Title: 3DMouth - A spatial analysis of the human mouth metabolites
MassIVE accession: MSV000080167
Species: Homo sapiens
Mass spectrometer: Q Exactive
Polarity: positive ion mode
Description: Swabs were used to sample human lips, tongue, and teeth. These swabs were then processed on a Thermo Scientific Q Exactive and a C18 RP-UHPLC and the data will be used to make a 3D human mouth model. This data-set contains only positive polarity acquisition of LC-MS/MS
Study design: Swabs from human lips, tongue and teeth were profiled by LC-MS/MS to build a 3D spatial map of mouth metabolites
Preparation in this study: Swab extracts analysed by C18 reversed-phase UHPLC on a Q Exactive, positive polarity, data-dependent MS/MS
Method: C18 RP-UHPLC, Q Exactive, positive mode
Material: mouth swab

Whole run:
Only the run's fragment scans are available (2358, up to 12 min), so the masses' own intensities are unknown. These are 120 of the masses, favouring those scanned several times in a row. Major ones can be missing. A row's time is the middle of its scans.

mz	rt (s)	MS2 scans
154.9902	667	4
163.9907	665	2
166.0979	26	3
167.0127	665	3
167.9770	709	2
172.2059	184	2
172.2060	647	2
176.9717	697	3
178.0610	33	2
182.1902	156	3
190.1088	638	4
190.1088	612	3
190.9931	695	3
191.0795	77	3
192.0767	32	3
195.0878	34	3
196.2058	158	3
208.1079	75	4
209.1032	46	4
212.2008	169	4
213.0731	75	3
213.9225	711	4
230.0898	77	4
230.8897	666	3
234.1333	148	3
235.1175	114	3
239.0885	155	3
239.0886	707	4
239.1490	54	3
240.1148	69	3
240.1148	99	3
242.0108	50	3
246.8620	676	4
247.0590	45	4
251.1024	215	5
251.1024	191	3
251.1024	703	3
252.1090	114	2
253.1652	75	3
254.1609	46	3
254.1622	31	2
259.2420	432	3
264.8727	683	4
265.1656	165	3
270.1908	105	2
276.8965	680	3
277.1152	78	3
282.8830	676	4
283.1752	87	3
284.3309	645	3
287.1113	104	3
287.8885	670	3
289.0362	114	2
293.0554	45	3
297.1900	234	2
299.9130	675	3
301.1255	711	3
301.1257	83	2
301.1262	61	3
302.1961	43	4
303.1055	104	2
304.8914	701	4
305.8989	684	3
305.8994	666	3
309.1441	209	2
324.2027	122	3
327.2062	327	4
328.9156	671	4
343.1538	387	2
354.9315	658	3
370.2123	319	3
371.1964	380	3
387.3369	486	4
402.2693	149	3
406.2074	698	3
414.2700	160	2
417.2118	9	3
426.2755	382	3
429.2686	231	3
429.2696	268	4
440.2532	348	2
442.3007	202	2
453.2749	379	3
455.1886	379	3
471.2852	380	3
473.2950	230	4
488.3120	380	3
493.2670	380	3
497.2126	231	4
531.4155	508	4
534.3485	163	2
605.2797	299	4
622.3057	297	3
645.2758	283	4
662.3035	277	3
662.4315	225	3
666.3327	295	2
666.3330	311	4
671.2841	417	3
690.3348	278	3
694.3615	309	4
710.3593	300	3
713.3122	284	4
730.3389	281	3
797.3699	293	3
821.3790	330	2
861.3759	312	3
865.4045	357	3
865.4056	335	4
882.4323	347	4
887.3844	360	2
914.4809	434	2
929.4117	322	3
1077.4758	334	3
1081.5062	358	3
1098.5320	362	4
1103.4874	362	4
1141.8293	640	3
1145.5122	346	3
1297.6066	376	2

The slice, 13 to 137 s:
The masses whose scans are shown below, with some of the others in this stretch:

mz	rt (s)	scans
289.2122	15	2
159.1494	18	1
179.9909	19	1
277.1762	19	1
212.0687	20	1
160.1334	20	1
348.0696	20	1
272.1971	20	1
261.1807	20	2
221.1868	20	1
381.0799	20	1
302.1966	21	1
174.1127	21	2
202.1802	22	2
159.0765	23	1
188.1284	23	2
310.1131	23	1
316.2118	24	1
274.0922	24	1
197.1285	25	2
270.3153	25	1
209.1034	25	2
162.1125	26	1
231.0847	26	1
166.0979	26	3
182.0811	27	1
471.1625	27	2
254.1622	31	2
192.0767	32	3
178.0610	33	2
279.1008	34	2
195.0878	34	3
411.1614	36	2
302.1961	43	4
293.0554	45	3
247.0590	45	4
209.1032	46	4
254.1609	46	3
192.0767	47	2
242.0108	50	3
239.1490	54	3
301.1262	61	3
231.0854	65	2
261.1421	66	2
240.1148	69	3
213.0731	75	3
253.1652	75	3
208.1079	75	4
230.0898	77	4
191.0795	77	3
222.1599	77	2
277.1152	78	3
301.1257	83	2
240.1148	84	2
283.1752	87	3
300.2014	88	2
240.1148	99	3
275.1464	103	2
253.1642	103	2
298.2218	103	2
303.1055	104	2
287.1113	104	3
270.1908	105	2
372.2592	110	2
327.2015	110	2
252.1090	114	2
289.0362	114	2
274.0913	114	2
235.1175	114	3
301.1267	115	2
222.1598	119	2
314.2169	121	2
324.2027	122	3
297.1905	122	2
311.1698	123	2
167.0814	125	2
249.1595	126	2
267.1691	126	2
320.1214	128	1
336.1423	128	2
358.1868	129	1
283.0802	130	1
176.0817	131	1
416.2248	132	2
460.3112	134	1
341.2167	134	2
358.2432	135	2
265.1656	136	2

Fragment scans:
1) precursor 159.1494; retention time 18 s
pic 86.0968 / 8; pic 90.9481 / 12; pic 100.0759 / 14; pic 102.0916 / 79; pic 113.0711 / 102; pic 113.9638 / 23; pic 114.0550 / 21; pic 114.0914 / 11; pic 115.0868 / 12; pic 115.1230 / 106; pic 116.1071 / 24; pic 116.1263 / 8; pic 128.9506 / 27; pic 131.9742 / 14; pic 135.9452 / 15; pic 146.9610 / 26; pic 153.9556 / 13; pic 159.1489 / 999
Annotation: C8H19N2O+; most likely C8H18N2O as [M+H]+. No structure assigned.

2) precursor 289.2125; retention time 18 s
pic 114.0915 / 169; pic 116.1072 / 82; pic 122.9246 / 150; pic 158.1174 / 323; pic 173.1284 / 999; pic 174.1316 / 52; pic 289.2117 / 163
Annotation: C14H29N2O4+; most likely C14H28N2O4 as [M+H]+. No structure assigned. A better scan would help confirm this. Confidence 0.74.
Assigned peaks:
- 114.0915 = C6H12NO+ loss of C8H17NO3
- 116.1072 = C6H14NO+ loss of C8H15NO3
- 158.1174 = C8H16NO2+ loss of C6H13NO2
- 173.1284 = C8H17N2O2+ loss of C6H12O2
- 289.2117 = C14H29N2O4+ (precursor)

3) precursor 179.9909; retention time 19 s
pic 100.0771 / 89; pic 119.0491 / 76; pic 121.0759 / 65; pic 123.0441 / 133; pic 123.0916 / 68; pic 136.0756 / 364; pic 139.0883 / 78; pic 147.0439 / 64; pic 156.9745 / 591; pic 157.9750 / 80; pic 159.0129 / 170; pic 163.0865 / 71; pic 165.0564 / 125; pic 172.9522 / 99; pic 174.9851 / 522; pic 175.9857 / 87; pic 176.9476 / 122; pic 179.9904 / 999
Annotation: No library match. No confident formula.

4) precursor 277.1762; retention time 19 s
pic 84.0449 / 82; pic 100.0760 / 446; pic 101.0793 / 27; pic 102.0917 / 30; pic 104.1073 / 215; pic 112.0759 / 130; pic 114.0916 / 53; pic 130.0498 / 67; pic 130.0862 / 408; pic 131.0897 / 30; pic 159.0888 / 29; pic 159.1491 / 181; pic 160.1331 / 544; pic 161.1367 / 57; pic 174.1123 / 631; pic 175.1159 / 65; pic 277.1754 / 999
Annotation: C12H25N2O5+; most likely C12H24N2O5 as [M+H]+. No structure assigned. Confidence 0.87. Class: Oxazinanes.
Assigned peaks:
- 84.0449 = C4H6NO+ loss of C8H19NO4
- 100.0760 = C5H10NO+ loss of C7H15NO4
- 102.0917 = C5H12NO+ loss of C7H13NO4
- 104.1073 = C5H14NO+ loss of C7H11NO4
- 112.0759 = C6H10NO+ loss of C6H15NO4
- 114.0916 = C6H12NO+ loss of C6H13NO4
- 130.0498 = C5H8NO3+ loss of C7H17NO2
- 130.0862 = C6H12NO2+ loss of C6H13NO3
- 159.1491 = C8H19N2O+ loss of C4H6O4
- 160.1331 = C8H18NO2+ loss of C4H7NO3
- 174.1123 = C8H16NO3+ loss of C4H9NO2
- 277.1754 = C12H25N2O5+ (precursor)
Ranked candidates for C12H24N2O5 [M+H]+:
- [O-][N+]1(CCOCC[N+]2([O-])CCOCC2)CCOCC1 (in silico): 15%
- 4-[2-(2-morpholin-4-yloxyethoxy)ethoxy]morpholine, C(CON1CCOCC1)OCCON1CCOCC1: 4%
- something else: 81%

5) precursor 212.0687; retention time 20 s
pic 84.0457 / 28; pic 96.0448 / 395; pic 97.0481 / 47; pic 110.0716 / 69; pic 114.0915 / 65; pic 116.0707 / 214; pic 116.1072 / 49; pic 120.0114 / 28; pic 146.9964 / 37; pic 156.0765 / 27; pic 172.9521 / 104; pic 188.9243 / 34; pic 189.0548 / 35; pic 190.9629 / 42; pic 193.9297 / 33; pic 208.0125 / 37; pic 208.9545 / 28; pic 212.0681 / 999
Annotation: Tentative composition C8H15KNO3+. Another ion of the same compound would help confirm this. Confidence 0.66.
Assigned peaks:
- 84.0457 = C4H6NO+ loss of C4H9KO2
- 96.0448 = C5H6NO+
- 114.0915 = C6H12NO+ loss of C2H3KO2
- 116.0707 = C5H10NO2+ loss of C3H5KO
- 116.1072 = C6H14NO+ loss of C2HKO2
- 212.0681 = C8H15KNO3+ (precursor)

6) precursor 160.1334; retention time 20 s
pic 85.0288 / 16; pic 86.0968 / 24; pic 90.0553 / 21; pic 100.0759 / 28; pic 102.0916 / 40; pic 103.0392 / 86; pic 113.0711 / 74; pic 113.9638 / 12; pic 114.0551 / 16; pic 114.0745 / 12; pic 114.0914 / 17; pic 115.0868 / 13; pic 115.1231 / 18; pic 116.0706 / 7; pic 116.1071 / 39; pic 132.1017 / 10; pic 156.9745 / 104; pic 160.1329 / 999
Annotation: Ion formula C8H18NO2+; adduct and structure open.

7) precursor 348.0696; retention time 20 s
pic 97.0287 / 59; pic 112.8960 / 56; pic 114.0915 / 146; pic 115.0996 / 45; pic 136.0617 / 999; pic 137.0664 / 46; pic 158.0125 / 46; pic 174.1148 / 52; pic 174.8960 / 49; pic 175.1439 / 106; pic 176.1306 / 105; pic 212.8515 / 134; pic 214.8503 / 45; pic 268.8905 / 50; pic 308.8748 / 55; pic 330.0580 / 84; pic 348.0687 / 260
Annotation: Tentatively adenosine 5'-monophosphate, Nc1ncnc2c1ncn2C1OC(COP(=O)(O)O)C(O)C1O or a related isomer (C10H14N5O7P, [M+H]+). Confidence 0.55.
Assigned peaks:
- 97.0287 = C5H5O2+
- 114.0915 = C6H12NO+
- 330.0580 = C10H13N5O6P+ loss of H2O
- 348.0687 = C10H15N5O7P+ (precursor)
Ranked candidates for C10H14N5O7P [M+H]+:
- adenosine 5'-monophosphate, Nc1ncnc2c1ncn2C1OC(COP(=O)(O)O)C(O)C1O: 21%
- 2'-Adenylic acid, Nc1ncnc2c1ncn2C1OC(CO)C(O)C1OP(=O)(O)O: 6%
- Alpha-adenosine monophosphate, Nc1ncnc2ncn(C3OC(COP(=O)(O)O)C(O)C3O)c12: 3%
- something else: 70%

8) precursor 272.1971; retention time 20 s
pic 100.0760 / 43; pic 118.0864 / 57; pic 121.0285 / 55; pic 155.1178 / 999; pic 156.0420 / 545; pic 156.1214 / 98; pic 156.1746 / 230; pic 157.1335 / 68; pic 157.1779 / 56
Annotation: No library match. No confident formula. Fragments with one fitting formula: 156.1746 C10H22N+, 118.0864 C5H12NO2+.

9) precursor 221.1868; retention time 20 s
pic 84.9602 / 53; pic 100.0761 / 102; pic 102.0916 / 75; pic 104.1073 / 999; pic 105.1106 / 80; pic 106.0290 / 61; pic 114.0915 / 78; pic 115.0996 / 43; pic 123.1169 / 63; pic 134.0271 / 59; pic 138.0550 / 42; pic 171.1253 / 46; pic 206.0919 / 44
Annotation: C10H25N2O3+; most likely C10H24N2O3 as [M+H]+. No structure assigned. A better scan would help confirm this. Confidence 0.71.
Assigned peaks:
- 100.0761 = C5H10NO+
- 102.0916 = C5H12NO+ loss of C5H13NO2
- 104.1073 = C5H14NO+ loss of C5H11NO2
- 114.0915 = C6H12NO+
- 123.1169 = C9H15+

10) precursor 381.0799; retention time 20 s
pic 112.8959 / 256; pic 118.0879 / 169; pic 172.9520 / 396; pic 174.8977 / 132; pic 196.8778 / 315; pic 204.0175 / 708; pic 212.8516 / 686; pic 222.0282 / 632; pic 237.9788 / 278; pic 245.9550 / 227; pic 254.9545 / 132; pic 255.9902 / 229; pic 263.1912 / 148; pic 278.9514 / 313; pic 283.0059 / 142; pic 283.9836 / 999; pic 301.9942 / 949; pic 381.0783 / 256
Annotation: Reads as inorganic or metal-containing ion. A better scan would help confirm this. Confidence 0.75.

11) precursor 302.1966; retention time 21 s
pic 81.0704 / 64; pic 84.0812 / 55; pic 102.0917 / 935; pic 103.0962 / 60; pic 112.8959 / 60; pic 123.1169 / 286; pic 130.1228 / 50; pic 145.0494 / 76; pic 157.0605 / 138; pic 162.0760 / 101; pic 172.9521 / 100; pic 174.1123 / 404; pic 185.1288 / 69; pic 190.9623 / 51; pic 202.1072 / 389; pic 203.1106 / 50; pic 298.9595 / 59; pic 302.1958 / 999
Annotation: C15H28NO5+; most likely C15H27NO5 as [M+H]+. No structure assigned. Confidence 0.83.
Assigned peaks:
- 81.0704 = C6H9+
- 84.0812 = C5H10N+
- 102.0917 = C5H12NO+
- 123.1169 = C9H15+ loss of C6H13NO5
- 130.1228 = C7H16NO+ loss of C8H12O4
- 145.0494 = C6H9O4+ loss of C9H19NO
- 162.0760 = C6H12NO4+ loss of C9H16O
- 174.1123 = C8H16NO3+ loss of C7H12O2
- 202.1072 = C9H16NO4+ loss of C6H12O
- 302.1958 = C15H28NO5+ (precursor)
Ranked candidates for C15H27NO5 [M+H]+:
- CC1(C)CC(OC(=O)CCC(=O)O)CC(C)(C)N1CCO: 19%
- CCON1C(C)(C)CC(OC(=O)CCC(=O)O)CC1(C)C: 4%
- something else: 77%

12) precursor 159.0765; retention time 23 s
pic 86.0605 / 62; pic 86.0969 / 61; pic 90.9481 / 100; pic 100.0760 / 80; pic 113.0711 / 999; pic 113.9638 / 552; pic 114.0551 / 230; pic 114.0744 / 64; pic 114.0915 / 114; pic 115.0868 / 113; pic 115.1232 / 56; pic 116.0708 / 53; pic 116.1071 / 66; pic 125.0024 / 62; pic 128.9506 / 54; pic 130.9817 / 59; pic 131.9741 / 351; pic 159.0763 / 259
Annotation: C6H11N2O3+; most likely C6H10N2O3 as [M+H]+. No structure assigned. Confidence 0.79.
Assigned peaks:
- 86.0605 = C4H8NO+ loss of C2H3NO2
- 100.0760 = C5H10NO+ loss of CHNO2
- 113.0711 = C5H9N2O+ loss of CH2O2
- 114.0551 = C5H8NO2+ loss of CH3NO
- 115.0868 = C5H11N2O+ loss of CO2
- 116.0708 = C5H10NO2+ loss of HNCO
- 159.0763 = C6H11N2O3+ (precursor)

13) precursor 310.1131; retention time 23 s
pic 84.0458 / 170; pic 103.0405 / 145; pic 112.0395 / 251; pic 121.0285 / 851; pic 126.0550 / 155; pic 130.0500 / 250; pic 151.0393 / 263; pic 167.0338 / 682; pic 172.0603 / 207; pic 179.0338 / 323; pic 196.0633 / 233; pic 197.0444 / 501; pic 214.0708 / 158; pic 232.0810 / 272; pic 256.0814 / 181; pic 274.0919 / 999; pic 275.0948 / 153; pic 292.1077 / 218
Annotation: N-acetylneuraminate, C11H19NO9, [M+H]+, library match (level 2). SMILES CC(O)=NC1C(O)CC(O)(C(=O)O)OC1C(O)C(O)CO Ambiguous: Aceneuramic acid (CC(=O)NC(C(O)CC(=O)C(=O)O)C(O)C(O)C(O)CO) fits too.
Assigned peaks:
- 84.0458 = C4H6NO+
- 112.0395 = C5H6NO2+ loss of C6H14O7
- 121.0285 = C7H5O2+
- 126.0550 = C6H8NO2+ loss of C5H12O7
- 130.0500 = C5H8NO3+ loss of C6H12O6
- 151.0393 = C8H7O3+
- 167.0338 = C8H7O4+
- 172.0603 = C7H10NO4+ loss of C4H10O5
- 179.0338 = C9H7O4+
- 197.0444 = C9H9O5+
- 214.0708 = C9H12NO5+
- 232.0810 = C9H14NO6+ loss of C2H6O3
- 256.0814 = C11H14NO6+ loss of 3 H2O
- 274.0919 = C11H16NO7+ loss of 2 H2O

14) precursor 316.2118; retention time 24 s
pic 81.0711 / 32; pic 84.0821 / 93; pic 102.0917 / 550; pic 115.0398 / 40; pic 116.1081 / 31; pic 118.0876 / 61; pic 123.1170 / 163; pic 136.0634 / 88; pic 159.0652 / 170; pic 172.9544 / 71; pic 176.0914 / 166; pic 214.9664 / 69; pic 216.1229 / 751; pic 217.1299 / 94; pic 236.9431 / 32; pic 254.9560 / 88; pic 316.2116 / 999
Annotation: C16H30NO5+; most likely C16H29NO5 as [M+H]+. No structure assigned. Confidence 0.86.
Assigned peaks:
- 81.0711 = C6H9+
- 84.0821 = C5H10N+
- 102.0917 = C5H12NO+
- 115.0398 = C5H7O3+
- 116.1081 = C6H14NO+
- 118.0876 = C5H12NO2+ loss of C11H18O3
- 123.1170 = C9H15+ loss of C7H15NO5
- 159.0652 = C7H11O4+ loss of C9H19NO
- 176.0914 = C7H14NO4+ loss of C9H16O
- 216.1229 = C10H18NO4+ loss of C6H12O
- 316.2116 = C16H30NO5+ (precursor)
Ranked candidates for C16H29NO5 [M+H]+:
- COC(=O)CCC(=O)OCCN1C(C)(C)CC(O)CC1(C)C: 38%
- C=C(CC(=O)OC)OOCCN1C(C)(C)CC(O)CC1(C)C: 22%
- something else: 40%

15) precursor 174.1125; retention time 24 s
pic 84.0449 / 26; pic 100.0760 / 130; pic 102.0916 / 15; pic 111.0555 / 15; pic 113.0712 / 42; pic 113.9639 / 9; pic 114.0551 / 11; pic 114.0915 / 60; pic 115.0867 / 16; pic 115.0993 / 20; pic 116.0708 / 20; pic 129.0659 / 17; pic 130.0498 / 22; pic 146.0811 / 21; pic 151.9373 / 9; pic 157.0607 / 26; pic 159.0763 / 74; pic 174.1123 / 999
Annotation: C8H16NO3+; most likely C8H15NO3 as [M+H]+. No structure assigned. A better scan would help confirm this. Confidence 0.85.
Assigned peaks:
- 84.0449 = C4H6NO+ loss of C4H10O2
- 100.0760 = C5H10NO+ loss of C3H6O2
- 102.0916 = C5H12NO+ loss of C3H4O2
- 114.0551 = C5H8NO2+ loss of C3H8O
- 114.0915 = C6H12NO+ loss of C2H4O2
- 116.0708 = C5H10NO2+ loss of C3H6O
- 130.0498 = C5H8NO3+ loss of C3H8
- 146.0811 = C6H12NO3+ loss of C2H4
- 174.1123 = C8H16NO3+ (precursor)

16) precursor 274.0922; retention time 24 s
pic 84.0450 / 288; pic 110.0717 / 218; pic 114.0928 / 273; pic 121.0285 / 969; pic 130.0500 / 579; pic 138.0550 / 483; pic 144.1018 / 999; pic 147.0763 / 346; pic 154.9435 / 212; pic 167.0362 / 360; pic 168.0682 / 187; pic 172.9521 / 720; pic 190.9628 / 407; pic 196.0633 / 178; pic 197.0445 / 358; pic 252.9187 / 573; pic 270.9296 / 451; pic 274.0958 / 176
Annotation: Elutes with scan 13, and together they fit one molecule, C11H19NO9, as [M+H]+ there and [M+H-2H2O]+ here. The ion is then C11H16NO7+.
Assigned peaks:
- 84.0450 = C4H6NO+ loss of C7H10O6
- 114.0928 = C6H12NO+ loss of C5H4O6
- 121.0285 = C7H5O2+ loss of C4H11NO5
- 130.0500 = C5H8NO3+ loss of C6H8O4
- 138.0550 = C7H8NO2+ loss of C4H8O5
- 144.1018 = C7H14NO2+ loss of C4H2O5
- 197.0445 = C9H9O5+ loss of C2H7NO2
- 274.0958 = C11H16NO7+ (precursor)
Ranked candidates:
- 5-N-Acetyl-2-deoxy-2,3-didehydro-neuraminic acid, CC(=O)NC1C(O)C=C(C(=O)O)OC1C(O)C(O)CO as [M+H-H2O]+: 8%
- N-acetylneuraminate, CC(=O)NC1C(O)CC(O)(C(=O)O)OC1C(O)C(O)CO as [M+H-2H2O]+: 6%
- something else: 86%

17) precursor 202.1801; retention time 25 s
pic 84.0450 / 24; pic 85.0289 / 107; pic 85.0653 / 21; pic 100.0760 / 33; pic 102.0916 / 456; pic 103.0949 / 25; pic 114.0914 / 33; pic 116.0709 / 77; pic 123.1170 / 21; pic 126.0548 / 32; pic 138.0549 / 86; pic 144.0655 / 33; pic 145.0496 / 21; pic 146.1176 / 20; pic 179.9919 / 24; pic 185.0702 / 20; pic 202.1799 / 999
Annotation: Likely 4-Hydroxy-1-(2-hydroxyethyl)-2,2,6,6-tetramethylpiperidine, CC1(C)CC(O)CC(C)(C)N1CCO (C11H23NO2, [M+H]+). Confidence 0.71. Class: Piperidines.
Assigned peaks:
- 84.0450 = C4H6NO+
- 85.0289 = C4H5O2+
- 85.0653 = C5H9O+ loss of C6H15NO
- 100.0760 = C5H10NO+ loss of C6H14O
- 102.0916 = C5H12NO+ loss of C6H12O
- 114.0914 = C6H12NO+ loss of C5H12O
- 116.0709 = C5H10NO2+ loss of C6H14
- 123.1170 = C9H15+
- 146.1176 = C7H16NO2+ loss of C4H8
- 202.1799 = C11H24NO2+ (precursor)
Ranked candidates for C11H23NO2 [M+H]+:
- 4-Hydroxy-1-(2-hydroxyethyl)-2,2,6,6-tetramethylpiperidine, CC1(C)CC(O)CC(C)(C)N1CCO: 71%
- 1-hydroxy-2,2,6-trimethyl-6-propylpiperidin-4-ol, CCCC1(C)CC(O)CC(C)(C)N1O: 3%
- something else: 26%

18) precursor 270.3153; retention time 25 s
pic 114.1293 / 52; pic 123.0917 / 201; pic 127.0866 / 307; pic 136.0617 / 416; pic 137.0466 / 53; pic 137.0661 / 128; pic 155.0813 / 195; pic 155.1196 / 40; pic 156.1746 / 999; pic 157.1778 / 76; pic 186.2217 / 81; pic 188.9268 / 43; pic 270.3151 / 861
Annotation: Tentative composition C18H40N+.

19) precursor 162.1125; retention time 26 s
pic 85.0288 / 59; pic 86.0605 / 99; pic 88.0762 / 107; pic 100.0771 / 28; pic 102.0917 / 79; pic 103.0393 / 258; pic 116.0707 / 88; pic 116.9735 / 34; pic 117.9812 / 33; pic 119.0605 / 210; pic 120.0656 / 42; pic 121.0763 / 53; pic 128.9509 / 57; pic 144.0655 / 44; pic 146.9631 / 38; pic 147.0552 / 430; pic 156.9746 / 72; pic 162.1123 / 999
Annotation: Tentative composition C7H16NO3+.

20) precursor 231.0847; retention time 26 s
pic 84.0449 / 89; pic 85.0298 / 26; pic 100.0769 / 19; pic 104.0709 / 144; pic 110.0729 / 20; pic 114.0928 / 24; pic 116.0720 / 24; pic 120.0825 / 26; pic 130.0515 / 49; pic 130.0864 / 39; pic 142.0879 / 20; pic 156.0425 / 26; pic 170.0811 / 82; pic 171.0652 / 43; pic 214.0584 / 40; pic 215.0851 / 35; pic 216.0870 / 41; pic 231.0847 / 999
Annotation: Tentative composition C9H12N4NaO2+. Another ion of the same compound would help confirm this. Confidence 0.87.
Assigned peaks:
- 84.0449 = C4H6NO+ loss of C5H6N3NaO
- 85.0298 = C4H5O2+ loss of C5H7N4Na
- 100.0769 = C5H10NO+ loss of C4H2N3NaO
- 104.0709 = C4H10NO2+ loss of C5H2N3Na
- 114.0928 = C6H12NO+ loss of C3N3NaO
- 116.0720 = C5H10NO2+ loss of C4H2N3Na
- 156.0425 = C8H7NNaO+ loss of CH5N3O
- 171.0652 = C7H8N4Na+ loss of C2H4O2
- 214.0584 = C9H9N3NaO2+ loss of NH3
- 231.0847 = C9H12N4NaO2+ (precursor)

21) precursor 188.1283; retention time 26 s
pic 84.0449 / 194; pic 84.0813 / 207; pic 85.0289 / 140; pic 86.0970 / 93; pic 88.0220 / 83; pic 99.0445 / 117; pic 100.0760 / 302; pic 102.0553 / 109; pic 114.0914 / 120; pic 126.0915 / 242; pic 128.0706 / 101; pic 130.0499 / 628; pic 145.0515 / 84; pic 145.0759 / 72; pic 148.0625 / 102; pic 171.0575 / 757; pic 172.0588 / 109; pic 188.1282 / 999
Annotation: Tentative composition C9H18NO3+. Confidence 0.82.
Assigned peaks:
- 84.0449 = C4H6NO+ loss of C5H12O2
- 84.0813 = C5H10N+ loss of C4H8O3
- 85.0289 = C4H5O2+ loss of C5H13NO
- 86.0970 = C5H12N+ loss of C4H6O3
- 99.0445 = C5H7O2+ loss of C4H11NO
- 100.0760 = C5H10NO+ loss of C4H8O2
- 102.0553 = C4H8NO2+ loss of C5H10O
- 114.0914 = C6H12NO+ loss of C3H6O2
- 126.0915 = C7H12NO+ loss of C2H6O2
- 128.0706 = C6H10NO2+ loss of C3H8O
- 130.0499 = C5H8NO3+ loss of C4H10
- 188.1282 = C9H18NO3+ (precursor)

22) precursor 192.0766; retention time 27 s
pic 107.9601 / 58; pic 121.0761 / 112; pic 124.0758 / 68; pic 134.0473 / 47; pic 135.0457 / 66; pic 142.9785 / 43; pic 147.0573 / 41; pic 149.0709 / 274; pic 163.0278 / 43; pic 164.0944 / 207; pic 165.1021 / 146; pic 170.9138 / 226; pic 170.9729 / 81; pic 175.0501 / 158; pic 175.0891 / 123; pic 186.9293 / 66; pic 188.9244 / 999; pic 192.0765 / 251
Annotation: Ion formula C9H10N3O2+; adduct and structure open. A better scan would help confirm this. Some main peaks are unassigned, so the spectrum may be mixed.

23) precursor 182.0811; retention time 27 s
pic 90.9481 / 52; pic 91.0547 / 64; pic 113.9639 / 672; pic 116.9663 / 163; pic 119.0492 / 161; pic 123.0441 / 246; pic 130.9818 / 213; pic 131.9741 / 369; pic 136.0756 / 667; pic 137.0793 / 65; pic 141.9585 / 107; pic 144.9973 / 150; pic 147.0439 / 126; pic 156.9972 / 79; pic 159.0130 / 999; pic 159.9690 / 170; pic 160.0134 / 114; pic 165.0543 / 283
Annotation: Ion formula C9H12NO3+; adduct and structure open. Some main peaks are unassigned, so the spectrum may be mixed.

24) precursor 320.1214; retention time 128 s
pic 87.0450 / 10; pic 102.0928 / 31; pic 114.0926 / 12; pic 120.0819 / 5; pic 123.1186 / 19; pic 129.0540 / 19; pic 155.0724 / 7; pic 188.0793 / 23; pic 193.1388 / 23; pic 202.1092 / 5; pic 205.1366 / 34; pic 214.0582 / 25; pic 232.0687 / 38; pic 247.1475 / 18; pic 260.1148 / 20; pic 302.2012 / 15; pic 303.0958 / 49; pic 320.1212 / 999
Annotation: C13H19N3NaO5+; most likely C13H19N3O5 as [M+Na]+. No structure assigned. Confidence 0.89.
Assigned peaks:
- 87.0450 = C4H7O2+
- 102.0928 = C5H12NO+
- 114.0926 = C6H12NO+
- 120.0819 = C8H10N+
- 129.0540 = C6H9O3+ loss of C7H10N3NaO2
- 188.0793 = C8H11N3NaO+ loss of C5H8O4
- 202.1092 = C9H16NO4+ loss of C4H3N2NaO
- 214.0582 = C9H9N3NaO2+ loss of C4H10O3
- 232.0687 = C9H11N3NaO3+ loss of C4H8O2
- 303.0958 = C13H16N2NaO5+ loss of NH3
- 320.1212 = C13H19N3NaO5+ (precursor)

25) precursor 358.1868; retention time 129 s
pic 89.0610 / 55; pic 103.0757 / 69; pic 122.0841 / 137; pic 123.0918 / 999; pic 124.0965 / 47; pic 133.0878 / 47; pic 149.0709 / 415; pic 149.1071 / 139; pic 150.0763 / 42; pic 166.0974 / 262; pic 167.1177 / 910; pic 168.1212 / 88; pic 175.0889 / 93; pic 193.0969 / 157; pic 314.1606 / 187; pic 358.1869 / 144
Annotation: C18H24N5O3+; most likely C18H23N5O3 as [M+H]+. No structure assigned. Confidence 0.87.
Assigned peaks:
- 103.0757 = C5H11O2+
- 123.0918 = C7H11N2+
- 149.0709 = C8H9N2O+
- 149.1071 = C9H13N2+
- 166.0974 = C8H12N3O+ loss of C10H12N2O2
- 167.1177 = C9H15N2O+ loss of C9H9N3O2
- 193.0969 = C10H13N2O2+ loss of C8H11N3O
- 314.1606 = C16H20N5O2+ loss of C2H4O
- 358.1869 = C18H24N5O3+ (precursor)

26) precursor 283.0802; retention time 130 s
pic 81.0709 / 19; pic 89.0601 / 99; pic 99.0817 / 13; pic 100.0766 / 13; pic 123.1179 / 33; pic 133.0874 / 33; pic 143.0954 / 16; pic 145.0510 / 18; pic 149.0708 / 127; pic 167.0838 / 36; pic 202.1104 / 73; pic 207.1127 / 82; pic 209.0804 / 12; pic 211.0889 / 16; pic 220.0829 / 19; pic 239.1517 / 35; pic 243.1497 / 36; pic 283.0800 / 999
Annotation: Tentative composition C12H12N4NaO3+. Another ion of the same compound would help confirm this.

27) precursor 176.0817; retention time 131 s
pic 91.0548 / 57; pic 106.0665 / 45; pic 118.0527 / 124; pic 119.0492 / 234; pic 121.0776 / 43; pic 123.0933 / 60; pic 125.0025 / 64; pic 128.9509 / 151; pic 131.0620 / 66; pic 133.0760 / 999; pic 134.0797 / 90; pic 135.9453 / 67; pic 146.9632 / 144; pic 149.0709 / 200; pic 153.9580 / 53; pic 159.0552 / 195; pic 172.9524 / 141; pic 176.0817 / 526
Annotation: Tentative composition C9H10N3O+. Confidence 0.79.
Assigned peaks:
- 91.0548 = C7H7+ loss of C2H3N3O
- 106.0665 = C7H8N+ loss of C2H2N2O
- 119.0492 = C8H7O+ loss of CH3N3
- 149.0709 = C8H9N2O+ loss of HCN
- 159.0552 = C9H7N2O+ loss of NH3
- 176.0817 = C9H10N3O+ (precursor)

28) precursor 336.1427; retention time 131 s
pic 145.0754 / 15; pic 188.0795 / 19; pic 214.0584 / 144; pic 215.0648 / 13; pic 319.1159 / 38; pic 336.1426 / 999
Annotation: C16H19N5NaO2+; most likely C16H19N5O2 as [M+Na]+. No structure assigned. Confidence 0.82.
Assigned peaks:
- 145.0754 = C9H9N2+ loss of C7H10N3NaO2
- 188.0795 = C8H11N3NaO+ loss of C8H8N2O
- 214.0584 = C9H9N3NaO2+ loss of C7H10N2
- 319.1159 = C16H16N4NaO2+ loss of NH3
- 336.1426 = C16H19N5NaO2+ (precursor)

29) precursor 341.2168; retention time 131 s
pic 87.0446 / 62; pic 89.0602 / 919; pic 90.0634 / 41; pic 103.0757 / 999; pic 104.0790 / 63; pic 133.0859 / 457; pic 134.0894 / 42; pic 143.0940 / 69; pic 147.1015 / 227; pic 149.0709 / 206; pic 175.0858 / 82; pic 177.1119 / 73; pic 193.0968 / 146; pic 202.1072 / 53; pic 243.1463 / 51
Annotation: Tentatively COCCOCCOCCOCCOCCOCCOCCO or a related isomer (C15H32O8, [M+H]+). Confidence 0.52.
Assigned peaks:
- 87.0446 = C4H7O2+
- 89.0602 = C4H9O2+
- 103.0757 = C5H11O2+
- 147.1015 = C7H15O3+ loss of C8H18O5
- 177.1119 = C8H17O4+ loss of C7H16O4
Ranked candidates for C15H32O8 [M+H]+:
- COCCOCCOCCOCCOCCOCCOCCO: 40%
- something else: 60%

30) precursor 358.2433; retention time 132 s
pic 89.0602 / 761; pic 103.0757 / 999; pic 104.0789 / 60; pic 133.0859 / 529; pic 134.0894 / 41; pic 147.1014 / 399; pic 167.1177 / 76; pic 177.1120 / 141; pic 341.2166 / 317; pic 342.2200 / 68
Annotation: Likely COCCOCCOCCOCCOCCOCCOCCO (C15H32O8, [M+NH4]+). Confidence 0.76. Class: Organooxygen compounds.
Assigned peaks:
- 89.0602 = C4H9O2+
- 103.0757 = C5H11O2+
- 147.1014 = C7H15O3+
- 177.1120 = C8H17O4+
- 341.2166 = C15H33O8+ loss of NH3
Ranked candidates for C15H32O8 [M+NH4]+:
- COCCOCCOCCOCCOCCOCCOCCO: 76%
- something else: 24%

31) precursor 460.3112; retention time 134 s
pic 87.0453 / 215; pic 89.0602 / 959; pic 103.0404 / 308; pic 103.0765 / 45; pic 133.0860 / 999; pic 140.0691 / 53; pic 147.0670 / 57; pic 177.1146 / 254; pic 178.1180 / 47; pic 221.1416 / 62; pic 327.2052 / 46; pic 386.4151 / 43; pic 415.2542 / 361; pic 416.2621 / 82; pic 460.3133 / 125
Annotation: Tentative composition C20H46NO10+. Confidence 0.90. Class: Organooxygen compounds.
Assigned peaks:
- 87.0453 = C4H7O2+
- 89.0602 = C4H9O2+
- 103.0404 = C4H7O3+
- 103.0765 = C5H11O2+
- 415.2542 = C18H39O10+ loss of C2H7N
- 460.3133 = C20H46NO10+ (precursor)

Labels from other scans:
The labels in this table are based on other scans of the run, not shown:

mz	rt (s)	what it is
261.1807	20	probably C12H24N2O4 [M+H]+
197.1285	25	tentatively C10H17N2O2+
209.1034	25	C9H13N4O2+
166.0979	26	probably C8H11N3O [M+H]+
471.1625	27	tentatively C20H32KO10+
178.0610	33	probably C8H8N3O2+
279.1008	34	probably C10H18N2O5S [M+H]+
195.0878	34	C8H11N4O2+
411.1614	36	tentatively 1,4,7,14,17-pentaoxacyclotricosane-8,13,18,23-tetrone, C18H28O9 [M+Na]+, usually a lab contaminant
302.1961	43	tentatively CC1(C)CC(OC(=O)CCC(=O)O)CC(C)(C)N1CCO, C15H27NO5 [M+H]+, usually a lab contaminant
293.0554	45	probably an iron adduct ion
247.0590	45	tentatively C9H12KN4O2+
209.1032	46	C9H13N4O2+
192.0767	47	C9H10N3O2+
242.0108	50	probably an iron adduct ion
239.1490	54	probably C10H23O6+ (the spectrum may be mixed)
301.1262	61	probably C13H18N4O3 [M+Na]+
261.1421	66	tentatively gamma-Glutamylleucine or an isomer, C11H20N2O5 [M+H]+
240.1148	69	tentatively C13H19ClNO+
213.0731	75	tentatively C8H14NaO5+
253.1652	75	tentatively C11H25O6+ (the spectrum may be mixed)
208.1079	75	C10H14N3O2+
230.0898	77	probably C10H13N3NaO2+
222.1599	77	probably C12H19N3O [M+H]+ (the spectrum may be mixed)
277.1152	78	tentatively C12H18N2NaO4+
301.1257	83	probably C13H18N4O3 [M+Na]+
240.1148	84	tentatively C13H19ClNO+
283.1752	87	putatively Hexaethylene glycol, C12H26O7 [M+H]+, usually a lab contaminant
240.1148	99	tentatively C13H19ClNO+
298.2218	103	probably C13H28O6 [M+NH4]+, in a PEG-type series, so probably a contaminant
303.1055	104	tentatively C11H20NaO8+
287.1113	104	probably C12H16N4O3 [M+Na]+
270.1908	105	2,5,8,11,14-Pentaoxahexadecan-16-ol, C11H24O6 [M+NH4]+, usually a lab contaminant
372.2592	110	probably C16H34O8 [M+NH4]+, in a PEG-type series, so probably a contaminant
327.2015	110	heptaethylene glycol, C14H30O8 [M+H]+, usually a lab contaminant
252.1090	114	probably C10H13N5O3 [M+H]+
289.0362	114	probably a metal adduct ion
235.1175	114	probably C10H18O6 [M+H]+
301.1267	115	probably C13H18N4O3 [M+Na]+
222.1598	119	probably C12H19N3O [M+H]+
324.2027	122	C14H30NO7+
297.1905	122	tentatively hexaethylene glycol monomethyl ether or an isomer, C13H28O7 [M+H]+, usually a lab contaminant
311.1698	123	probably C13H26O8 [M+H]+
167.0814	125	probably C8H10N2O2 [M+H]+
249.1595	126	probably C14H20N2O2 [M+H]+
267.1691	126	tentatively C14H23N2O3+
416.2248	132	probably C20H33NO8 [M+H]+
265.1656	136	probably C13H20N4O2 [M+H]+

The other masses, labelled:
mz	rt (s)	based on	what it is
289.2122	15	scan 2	probably C14H28N2O4 [M+H]+
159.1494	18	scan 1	probably C8H18N2O [M+H]+
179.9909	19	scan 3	no label
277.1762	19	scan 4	probably C12H24N2O5 [M+H]+
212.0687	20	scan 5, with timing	probably [M+K]+ of the molecule that gives 174.1127 (C8H15NO3)
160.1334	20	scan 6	probably C8H18NO2+
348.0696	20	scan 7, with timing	tentatively adenosine 5'-monophosphate or an isomer, C10H14N5O7P [M+H]+, though it may just be [M+K]+ of the molecule that gives 310.1131 (putatively N-acetylneuraminate or an isomer)
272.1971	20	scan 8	no label
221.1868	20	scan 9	probably C10H24N2O3 [M+H]+
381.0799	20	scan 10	probably an inorganic or metal-containing ion
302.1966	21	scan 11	probably C15H27NO5 [M+H]+
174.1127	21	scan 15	probably C8H15NO3 [M+H]+
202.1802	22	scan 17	likely 4-Hydroxy-1-(2-hydroxyethyl)-2,2,6,6-tetramethylpiperidine, C11H23NO2 [M+H]+, usually a lab contaminant
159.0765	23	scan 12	probably C6H10N2O3 [M+H]+
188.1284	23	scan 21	tentatively C9H18NO3+
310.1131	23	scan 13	putatively N-acetylneuraminate or an isomer, C11H19NO9 [M+H]+
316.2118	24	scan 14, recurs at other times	probably C16H29NO5 [M+H]+ (perhaps background, or a peak's tail)
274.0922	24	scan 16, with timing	probably [M+H-2H2O]+ of the molecule that gives 310.1131 (putatively N-acetylneuraminate or an isomer)
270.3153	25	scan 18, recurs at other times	tentatively C18H40N+ (perhaps background, or a peak's tail)
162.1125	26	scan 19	tentatively C7H16NO3+
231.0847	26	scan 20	tentatively C9H12N4NaO2+
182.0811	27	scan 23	probably C9H12NO3+ (the spectrum may be mixed)
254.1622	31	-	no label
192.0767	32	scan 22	probably C9H10N3O2+ (the spectrum may be mixed)
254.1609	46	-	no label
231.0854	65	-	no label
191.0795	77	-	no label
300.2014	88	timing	probably [M+NH4]+ of the molecule that gives 283.1752 (putatively Hexaethylene glycol), usually a lab contaminant
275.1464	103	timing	probably [M+Na]+ of the molecule that gives 270.1908 (2,5,8,11,14-Pentaoxahexadecan-16-ol), usually a lab contaminant
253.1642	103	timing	probably [M+H]+ of the molecule that gives 270.1908 (2,5,8,11,14-Pentaoxahexadecan-16-ol), usually a lab contaminant
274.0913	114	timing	probably [M+Na]+ of the molecule that gives 252.1090 (C10H13N5O3)
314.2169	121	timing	probably [M+NH4]+ of the molecule that gives 297.1905 (tentatively hexaethylene glycol monomethyl ether or an isomer), usually a lab contaminant
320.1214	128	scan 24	probably C13H19N3O5 [M+Na]+
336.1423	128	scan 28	probably C16H19N5O2 [M+Na]+
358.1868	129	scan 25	probably C18H23N5O3 [M+H]+
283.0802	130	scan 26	tentatively C12H12N4NaO3+
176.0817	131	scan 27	tentatively C9H10N3O+
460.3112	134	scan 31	tentatively C20H46NO10+, in a PEG-type series, so probably a contaminant
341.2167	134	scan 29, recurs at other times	tentatively COCCOCCOCCOCCOCCOCCOCCO or an isomer, C15H32O8 [M+H]+, usually a lab contaminant (perhaps background, or a peak's tail)
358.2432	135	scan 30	likely COCCOCCOCCOCCOCCOCCOCCO, C15H32O8 [M+NH4]+, usually a lab contaminant

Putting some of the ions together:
- At 21 s, 2 masses probably come from one molecule, C8H15NO3: 174.1127 [M+H]+ and 212.0687 [M+K]+.
- At 23 s, 2 masses probably come from one molecule, putatively N-acetylneuraminate or an isomer (C11H19NO9): 310.1131 [M+H]+ and 274.0922 [M+H-2H2O]+.
- At 87 s, 2 masses probably come from one molecule, putatively Hexaethylene glycol (C12H26O7), usually a lab contaminant: 283.1752 [M+H]+ and 300.2014 [M+NH4]+.
- At 105 s, 3 masses probably come from one molecule, 2,5,8,11,14-Pentaoxahexadecan-16-ol (C11H24O6), usually a lab contaminant: 270.1908 [M+NH4]+, 253.1642 [M+H]+ and 275.1464 [M+Na]+.
- At 114 s, 2 masses probably come from one molecule, C10H13N5O3: 252.1090 [M+H]+ and 274.0913 [M+Na]+.
- At 122 s, 2 masses probably come from one molecule, tentatively hexaethylene glycol monomethyl ether or an isomer (C13H28O7), usually a lab contaminant: 297.1905 [M+H]+ and 314.2169 [M+NH4]+.